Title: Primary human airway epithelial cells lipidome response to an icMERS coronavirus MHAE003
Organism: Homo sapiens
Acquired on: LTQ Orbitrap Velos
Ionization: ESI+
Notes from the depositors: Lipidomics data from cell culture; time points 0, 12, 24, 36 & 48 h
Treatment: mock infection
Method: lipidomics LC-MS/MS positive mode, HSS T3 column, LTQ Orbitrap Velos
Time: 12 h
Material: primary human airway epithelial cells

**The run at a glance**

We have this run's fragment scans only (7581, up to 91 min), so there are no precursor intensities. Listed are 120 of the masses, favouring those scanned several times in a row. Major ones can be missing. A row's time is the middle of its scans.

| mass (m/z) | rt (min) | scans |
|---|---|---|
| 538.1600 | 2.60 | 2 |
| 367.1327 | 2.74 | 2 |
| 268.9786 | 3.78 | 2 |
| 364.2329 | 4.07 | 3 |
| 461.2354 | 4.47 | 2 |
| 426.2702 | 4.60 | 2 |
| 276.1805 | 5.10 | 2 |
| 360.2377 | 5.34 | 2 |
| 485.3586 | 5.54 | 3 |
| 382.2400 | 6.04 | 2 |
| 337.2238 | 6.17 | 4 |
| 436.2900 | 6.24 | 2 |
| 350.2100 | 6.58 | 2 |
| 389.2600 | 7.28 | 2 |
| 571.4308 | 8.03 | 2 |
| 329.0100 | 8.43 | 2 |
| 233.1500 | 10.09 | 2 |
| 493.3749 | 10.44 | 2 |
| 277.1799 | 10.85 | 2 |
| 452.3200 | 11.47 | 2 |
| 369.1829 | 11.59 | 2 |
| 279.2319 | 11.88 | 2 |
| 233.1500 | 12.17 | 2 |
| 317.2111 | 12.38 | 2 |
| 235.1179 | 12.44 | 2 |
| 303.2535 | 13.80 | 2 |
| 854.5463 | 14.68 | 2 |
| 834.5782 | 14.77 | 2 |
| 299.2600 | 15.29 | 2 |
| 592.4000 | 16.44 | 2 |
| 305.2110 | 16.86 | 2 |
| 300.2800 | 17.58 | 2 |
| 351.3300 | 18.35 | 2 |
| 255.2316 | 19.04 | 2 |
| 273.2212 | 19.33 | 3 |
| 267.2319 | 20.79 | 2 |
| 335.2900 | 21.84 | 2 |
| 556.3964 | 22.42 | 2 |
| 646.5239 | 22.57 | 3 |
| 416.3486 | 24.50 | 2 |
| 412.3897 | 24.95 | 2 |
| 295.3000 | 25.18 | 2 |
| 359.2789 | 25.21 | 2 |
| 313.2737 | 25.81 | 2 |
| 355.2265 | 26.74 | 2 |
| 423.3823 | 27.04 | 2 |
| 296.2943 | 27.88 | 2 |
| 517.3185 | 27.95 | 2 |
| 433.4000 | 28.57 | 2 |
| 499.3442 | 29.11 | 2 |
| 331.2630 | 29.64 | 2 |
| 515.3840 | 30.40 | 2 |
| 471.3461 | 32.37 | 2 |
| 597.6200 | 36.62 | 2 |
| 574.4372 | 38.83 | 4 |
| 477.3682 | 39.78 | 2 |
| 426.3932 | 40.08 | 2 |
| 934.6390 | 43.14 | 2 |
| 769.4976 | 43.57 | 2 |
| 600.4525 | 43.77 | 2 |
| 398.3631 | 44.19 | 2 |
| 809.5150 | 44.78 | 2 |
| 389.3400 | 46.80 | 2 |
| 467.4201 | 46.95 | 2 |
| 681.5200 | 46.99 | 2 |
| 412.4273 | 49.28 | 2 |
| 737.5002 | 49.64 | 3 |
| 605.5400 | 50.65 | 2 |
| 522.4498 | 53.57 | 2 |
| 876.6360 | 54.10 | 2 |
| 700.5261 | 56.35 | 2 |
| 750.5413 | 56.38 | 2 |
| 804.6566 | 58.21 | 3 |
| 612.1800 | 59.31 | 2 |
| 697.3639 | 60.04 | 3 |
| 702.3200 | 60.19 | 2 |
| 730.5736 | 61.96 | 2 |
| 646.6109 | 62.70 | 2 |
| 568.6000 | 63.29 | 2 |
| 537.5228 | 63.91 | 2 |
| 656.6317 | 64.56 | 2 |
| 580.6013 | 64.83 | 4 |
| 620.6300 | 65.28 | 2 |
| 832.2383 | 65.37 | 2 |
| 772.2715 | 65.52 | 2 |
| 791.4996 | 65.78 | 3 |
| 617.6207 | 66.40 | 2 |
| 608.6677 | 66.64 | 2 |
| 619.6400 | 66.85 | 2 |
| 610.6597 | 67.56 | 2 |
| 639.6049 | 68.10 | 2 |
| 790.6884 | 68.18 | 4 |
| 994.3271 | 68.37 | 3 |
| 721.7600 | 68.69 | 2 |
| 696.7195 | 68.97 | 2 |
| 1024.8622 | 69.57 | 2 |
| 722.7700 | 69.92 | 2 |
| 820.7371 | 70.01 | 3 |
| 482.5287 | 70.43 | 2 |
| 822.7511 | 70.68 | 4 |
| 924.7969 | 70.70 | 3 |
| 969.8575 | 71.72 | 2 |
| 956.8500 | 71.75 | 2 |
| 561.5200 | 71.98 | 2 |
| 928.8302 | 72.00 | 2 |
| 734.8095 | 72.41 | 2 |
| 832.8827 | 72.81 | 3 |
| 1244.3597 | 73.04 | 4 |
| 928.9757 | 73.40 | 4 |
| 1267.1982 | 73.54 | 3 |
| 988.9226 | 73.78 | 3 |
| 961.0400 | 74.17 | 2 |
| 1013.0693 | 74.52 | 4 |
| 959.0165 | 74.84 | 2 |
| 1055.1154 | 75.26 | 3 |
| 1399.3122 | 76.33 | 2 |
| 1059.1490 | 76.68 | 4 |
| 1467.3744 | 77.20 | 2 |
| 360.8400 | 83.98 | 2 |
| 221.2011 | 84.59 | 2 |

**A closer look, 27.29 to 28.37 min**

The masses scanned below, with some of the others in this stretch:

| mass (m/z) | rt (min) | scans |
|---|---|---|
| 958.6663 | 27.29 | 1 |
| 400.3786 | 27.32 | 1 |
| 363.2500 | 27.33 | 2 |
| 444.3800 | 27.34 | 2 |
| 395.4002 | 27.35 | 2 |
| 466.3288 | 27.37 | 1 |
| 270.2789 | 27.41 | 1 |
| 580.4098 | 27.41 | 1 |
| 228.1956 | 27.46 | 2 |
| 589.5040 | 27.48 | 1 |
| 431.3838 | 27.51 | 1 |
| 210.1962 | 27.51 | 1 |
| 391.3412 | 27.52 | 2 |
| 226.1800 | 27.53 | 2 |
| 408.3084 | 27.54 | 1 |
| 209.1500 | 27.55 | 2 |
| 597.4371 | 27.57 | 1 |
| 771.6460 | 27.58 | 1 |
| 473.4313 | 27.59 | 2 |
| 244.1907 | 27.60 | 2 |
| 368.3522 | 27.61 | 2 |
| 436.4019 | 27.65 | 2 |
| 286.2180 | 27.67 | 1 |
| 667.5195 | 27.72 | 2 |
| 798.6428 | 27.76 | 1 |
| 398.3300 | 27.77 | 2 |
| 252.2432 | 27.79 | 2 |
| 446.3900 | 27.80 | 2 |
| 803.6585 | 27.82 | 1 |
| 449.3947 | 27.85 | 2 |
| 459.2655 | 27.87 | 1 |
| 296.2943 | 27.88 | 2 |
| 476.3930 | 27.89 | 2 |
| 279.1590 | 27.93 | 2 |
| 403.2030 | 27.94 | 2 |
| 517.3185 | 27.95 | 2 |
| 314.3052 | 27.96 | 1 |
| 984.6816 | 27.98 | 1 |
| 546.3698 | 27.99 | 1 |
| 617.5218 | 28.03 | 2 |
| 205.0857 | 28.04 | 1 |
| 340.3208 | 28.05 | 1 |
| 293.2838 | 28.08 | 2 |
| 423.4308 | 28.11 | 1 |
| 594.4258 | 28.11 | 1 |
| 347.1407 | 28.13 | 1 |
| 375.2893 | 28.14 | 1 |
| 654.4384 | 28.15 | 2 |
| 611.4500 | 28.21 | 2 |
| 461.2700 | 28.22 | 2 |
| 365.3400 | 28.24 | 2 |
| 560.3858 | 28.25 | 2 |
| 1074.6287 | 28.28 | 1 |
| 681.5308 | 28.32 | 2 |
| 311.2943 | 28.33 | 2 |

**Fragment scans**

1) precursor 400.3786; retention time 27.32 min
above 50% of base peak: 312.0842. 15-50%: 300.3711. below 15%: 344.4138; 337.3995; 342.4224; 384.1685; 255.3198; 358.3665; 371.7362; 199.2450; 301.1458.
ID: Tentative composition C24H50NO3+. Much of the strong signal is not assigned to this ion.

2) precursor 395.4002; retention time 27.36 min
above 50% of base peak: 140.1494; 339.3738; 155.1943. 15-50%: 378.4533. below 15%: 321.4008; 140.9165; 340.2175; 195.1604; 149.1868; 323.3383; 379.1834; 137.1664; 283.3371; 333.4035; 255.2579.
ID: Tentative composition C25H51N2O+. A better scan would help confirm this. Much of the strong signal is not assigned to this ion.

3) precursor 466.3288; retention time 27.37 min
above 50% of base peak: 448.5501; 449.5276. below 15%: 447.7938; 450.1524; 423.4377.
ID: Tentative composition C23H49NO6P+. Much of the strong signal is not assigned to this ion.

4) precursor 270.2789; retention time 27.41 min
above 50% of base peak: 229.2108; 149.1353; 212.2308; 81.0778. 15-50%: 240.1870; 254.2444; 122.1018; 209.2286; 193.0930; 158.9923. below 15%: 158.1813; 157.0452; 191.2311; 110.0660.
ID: Tentative composition C17H36NO+. Much of the strong signal is not assigned to this ion.

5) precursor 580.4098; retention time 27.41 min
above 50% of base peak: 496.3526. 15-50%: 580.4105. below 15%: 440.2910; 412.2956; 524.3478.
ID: Tentative composition C35H54N3O4+. Estimated probability 0.64.
Peak formulas, by exact mass: 440.2910 C26H38N3O3+; 496.3526 C30H46N3O3+ (loss of C5H8O); 580.4105 C35H54N3O4+ precursor

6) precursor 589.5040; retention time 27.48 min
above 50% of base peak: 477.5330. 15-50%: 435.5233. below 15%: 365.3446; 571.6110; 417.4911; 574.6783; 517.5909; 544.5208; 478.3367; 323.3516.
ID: Likely inorganic or metal-containing ion. A better scan would help confirm this. Estimated probability 0.78.

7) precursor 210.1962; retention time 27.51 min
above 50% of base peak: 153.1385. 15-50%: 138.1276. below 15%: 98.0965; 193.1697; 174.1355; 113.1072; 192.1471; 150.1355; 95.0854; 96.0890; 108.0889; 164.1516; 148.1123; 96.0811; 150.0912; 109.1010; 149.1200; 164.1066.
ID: Likely formula C12H23N3 ([M+H]+, ion C12H24N3+). Estimated probability 0.82.
Peak formulas, by exact mass: 95.0854 C7H11+; 96.0811 C6H10N+; 98.0965 C6H12N+; 113.1072 C6H13N2+ (loss of C6H11N); 138.1276 C9H16N+ (loss of C3H8N2); 153.1385 C9H17N2+ (loss of C3H7N); 193.1697 C12H21N2+ (loss of NH3)

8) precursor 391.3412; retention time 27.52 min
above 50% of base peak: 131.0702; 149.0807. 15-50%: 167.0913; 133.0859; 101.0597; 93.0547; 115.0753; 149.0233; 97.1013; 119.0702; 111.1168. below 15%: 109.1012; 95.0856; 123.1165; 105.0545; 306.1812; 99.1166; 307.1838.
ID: Likely formula C22H46O5 ([M+H]+, ion C22H47O5+). Estimated probability 0.98.
Ranked candidates for C22H46O5 [M+H]+: CC(C)CCCC(C)CCCC(C)CCCOCC(O)COCC(O)CO 0.26; 3-(3-hexadecoxy-2-hydroxypropoxy)propane-1,2-diol, CCCCCCCCCCCCCCCCOCC(O)COCC(O)CO 0.14; not listed 0.60
Peak formulas, by exact mass: 93.0547 C3H9O3+; 95.0856 C7H11+; 97.1013 C7H13+; 99.1166 C7H15+; 101.0597 C5H9O2+; 105.0545 C4H9O3+; 109.1012 C8H13+; 111.1168 C8H15+; 115.0753 C6H11O2+; 119.0702 C5H11O3+; 123.1165 C9H15+; 131.0702 C6H11O3+; 149.0807 C6H13O4+; 167.0913 C6H15O5+

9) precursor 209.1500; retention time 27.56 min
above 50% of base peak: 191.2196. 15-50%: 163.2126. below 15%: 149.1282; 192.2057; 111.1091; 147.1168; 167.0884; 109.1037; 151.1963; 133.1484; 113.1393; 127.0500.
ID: Mass differences fit C2H4O2 to 149.1282. By mass alone: 149.1282 C6H17N2O2+.

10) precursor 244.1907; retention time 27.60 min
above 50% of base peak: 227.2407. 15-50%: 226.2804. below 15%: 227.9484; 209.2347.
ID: Tentative composition C13H26NO3+. Much of the strong signal is not assigned to this ion.

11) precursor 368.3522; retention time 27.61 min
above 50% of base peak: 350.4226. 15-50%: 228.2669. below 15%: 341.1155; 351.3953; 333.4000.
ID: Tentative composition C23H46NO2+. Much of the strong signal is not assigned to this ion.

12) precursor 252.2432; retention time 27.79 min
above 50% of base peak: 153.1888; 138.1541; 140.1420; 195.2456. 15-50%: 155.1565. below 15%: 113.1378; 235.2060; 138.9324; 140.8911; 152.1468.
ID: The ion is C15H30N3+. A better scan would help confirm this. Much of the strong signal is not assigned to this ion.

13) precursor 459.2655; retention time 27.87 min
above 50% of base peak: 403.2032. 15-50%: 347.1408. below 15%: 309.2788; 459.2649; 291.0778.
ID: Tentative composition C27H40O4P+. Estimated probability 0.54.
Peak formulas, by exact mass: 347.1408 C19H24O4P+; 403.2032 C23H32O4P+ (loss of C4H8); 459.2649 C27H40O4P+ precursor

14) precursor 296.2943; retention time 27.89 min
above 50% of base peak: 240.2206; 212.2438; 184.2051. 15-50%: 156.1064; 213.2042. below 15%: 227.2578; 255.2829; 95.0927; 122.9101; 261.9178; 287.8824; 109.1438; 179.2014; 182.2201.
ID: Tentative composition C19H38NO+. Much of the strong signal is not assigned to this ion.

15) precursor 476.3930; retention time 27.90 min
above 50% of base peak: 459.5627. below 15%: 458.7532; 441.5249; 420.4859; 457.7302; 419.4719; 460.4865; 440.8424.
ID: Tentative composition C26H54NO6+. A better scan would help confirm this. Much of the strong signal is not assigned to this ion.

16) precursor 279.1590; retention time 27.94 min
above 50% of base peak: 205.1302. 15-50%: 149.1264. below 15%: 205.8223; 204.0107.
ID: The ion is C16H23O4+. A better scan would help confirm this. Much of the strong signal is not assigned to this ion.

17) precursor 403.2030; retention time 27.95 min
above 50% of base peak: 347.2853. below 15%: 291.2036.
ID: Tentative composition C23H32O4P+. A better scan would help confirm this. Much of the strong signal is not assigned to this ion.

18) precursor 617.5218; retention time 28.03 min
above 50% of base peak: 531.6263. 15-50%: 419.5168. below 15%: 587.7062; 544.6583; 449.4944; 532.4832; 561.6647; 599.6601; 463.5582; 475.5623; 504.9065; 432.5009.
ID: Likely inorganic or metal-containing ion. A better scan would help confirm this. Estimated probability 0.78.

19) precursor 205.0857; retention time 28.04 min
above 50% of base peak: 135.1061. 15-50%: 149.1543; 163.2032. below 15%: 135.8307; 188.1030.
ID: The ion is C12H13O3+. A better scan would help confirm this. Much of the strong signal is not assigned to this ion.

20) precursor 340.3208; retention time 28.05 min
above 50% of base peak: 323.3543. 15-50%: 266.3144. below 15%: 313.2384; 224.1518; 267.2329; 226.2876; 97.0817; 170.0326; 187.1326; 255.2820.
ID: Tentative composition C21H42NO2+. Much of the strong signal is not assigned to this ion.

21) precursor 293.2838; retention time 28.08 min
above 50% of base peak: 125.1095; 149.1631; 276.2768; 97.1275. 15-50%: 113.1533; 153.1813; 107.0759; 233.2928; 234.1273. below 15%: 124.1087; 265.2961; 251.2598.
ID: The ion is C20H37O+. A better scan would help confirm this. Much of the strong signal is not assigned to this ion.

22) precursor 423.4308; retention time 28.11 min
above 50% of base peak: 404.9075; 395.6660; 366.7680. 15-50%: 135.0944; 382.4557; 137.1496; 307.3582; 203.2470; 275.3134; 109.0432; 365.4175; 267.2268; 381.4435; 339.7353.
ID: Tentative composition C27H55N2O+. A better scan would help confirm this. Much of the strong signal is not assigned to this ion.

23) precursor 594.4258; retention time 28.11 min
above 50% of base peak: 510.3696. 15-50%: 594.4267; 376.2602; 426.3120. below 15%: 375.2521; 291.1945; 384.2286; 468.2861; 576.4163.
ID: Candidate ion formulas, none certain: C34H61NO5P+ 0.40; C36H56N3O4+ 0.09.

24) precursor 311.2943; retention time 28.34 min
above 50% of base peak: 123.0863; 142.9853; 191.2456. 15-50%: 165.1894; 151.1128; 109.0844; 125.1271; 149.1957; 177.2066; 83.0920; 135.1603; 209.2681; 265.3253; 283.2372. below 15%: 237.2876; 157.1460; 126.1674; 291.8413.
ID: The ion is C20H39O2+. A better scan would help confirm this.

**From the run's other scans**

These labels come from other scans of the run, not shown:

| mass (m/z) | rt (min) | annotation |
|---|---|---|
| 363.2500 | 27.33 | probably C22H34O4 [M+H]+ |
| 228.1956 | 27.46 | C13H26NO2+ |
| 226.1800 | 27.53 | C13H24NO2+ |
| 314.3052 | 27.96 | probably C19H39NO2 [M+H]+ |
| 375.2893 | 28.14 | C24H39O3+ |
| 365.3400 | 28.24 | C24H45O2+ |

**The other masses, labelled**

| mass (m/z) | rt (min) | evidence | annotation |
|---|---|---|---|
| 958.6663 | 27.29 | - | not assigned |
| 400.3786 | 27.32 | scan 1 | tentatively C24H50NO3+ (the spectrum may be mixed) |
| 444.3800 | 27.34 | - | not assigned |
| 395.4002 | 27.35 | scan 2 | tentatively C25H51N2O+ (the spectrum may be mixed) |
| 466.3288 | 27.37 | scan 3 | tentatively C23H49NO6P+ (the spectrum may be mixed) |
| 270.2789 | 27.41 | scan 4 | tentatively C17H36NO+ (the spectrum may be mixed) |
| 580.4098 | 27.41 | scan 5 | tentatively C35H54N3O4+ |
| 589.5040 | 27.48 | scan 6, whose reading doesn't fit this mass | not assigned |
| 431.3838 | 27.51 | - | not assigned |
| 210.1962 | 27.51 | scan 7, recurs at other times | probably C12H23N3 [M+H]+ (perhaps background, or a peak's tail) |
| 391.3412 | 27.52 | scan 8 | probably C22H46O5 [M+H]+ |
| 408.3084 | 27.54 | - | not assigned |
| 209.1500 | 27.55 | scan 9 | not assigned |
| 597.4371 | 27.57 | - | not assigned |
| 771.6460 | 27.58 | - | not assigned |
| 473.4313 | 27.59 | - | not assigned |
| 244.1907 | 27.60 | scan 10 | tentatively C13H26NO3+ (the spectrum may be mixed) |
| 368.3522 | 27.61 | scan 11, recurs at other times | tentatively C23H46NO2+ (the spectrum may be mixed) (perhaps background, or a peak's tail) |
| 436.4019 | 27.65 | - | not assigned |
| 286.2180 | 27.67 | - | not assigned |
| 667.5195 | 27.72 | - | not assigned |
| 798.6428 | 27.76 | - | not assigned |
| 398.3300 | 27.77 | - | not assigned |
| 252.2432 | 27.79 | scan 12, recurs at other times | probably C15H30N3+ (the spectrum may be mixed) (perhaps background, or a peak's tail) |
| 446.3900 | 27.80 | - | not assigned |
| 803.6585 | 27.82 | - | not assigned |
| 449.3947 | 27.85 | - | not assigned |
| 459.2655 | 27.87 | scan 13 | tentatively C27H40O4P+ |
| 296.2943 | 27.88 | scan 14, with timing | probably [M+H-H2O]+ of the molecule that gives 314.3052 (C19H39NO2) |
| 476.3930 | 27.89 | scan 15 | tentatively C26H54NO6+ (the spectrum may be mixed) |
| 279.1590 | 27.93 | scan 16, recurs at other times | probably C16H23O4+ (the spectrum may be mixed) (perhaps background, or a peak's tail) |
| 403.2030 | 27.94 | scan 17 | tentatively C23H32O4P+ (the spectrum may be mixed) |
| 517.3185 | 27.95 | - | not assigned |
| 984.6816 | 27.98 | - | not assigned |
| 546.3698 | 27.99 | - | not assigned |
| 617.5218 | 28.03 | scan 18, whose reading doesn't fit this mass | not assigned |
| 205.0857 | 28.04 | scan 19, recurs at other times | probably C12H13O3+ (the spectrum may be mixed) (perhaps background, or a peak's tail) |
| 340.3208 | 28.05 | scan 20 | tentatively C21H42NO2+ (the spectrum may be mixed) |
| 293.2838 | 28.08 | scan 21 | probably C20H37O+ (the spectrum may be mixed) |
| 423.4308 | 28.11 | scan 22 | tentatively C27H55N2O+ (the spectrum may be mixed) |
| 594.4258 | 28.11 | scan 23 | not assigned |
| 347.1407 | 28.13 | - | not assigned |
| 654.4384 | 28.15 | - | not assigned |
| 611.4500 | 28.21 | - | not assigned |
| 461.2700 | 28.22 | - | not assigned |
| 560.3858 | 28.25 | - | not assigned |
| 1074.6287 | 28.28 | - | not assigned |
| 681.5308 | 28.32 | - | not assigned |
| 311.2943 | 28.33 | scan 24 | probably C20H39O2+ |

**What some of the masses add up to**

- At 27.96 min, 2 masses probably come from one molecule, C19H39NO2: 314.3052 [M+H]+ and 296.2943 [M+H-H2O]+.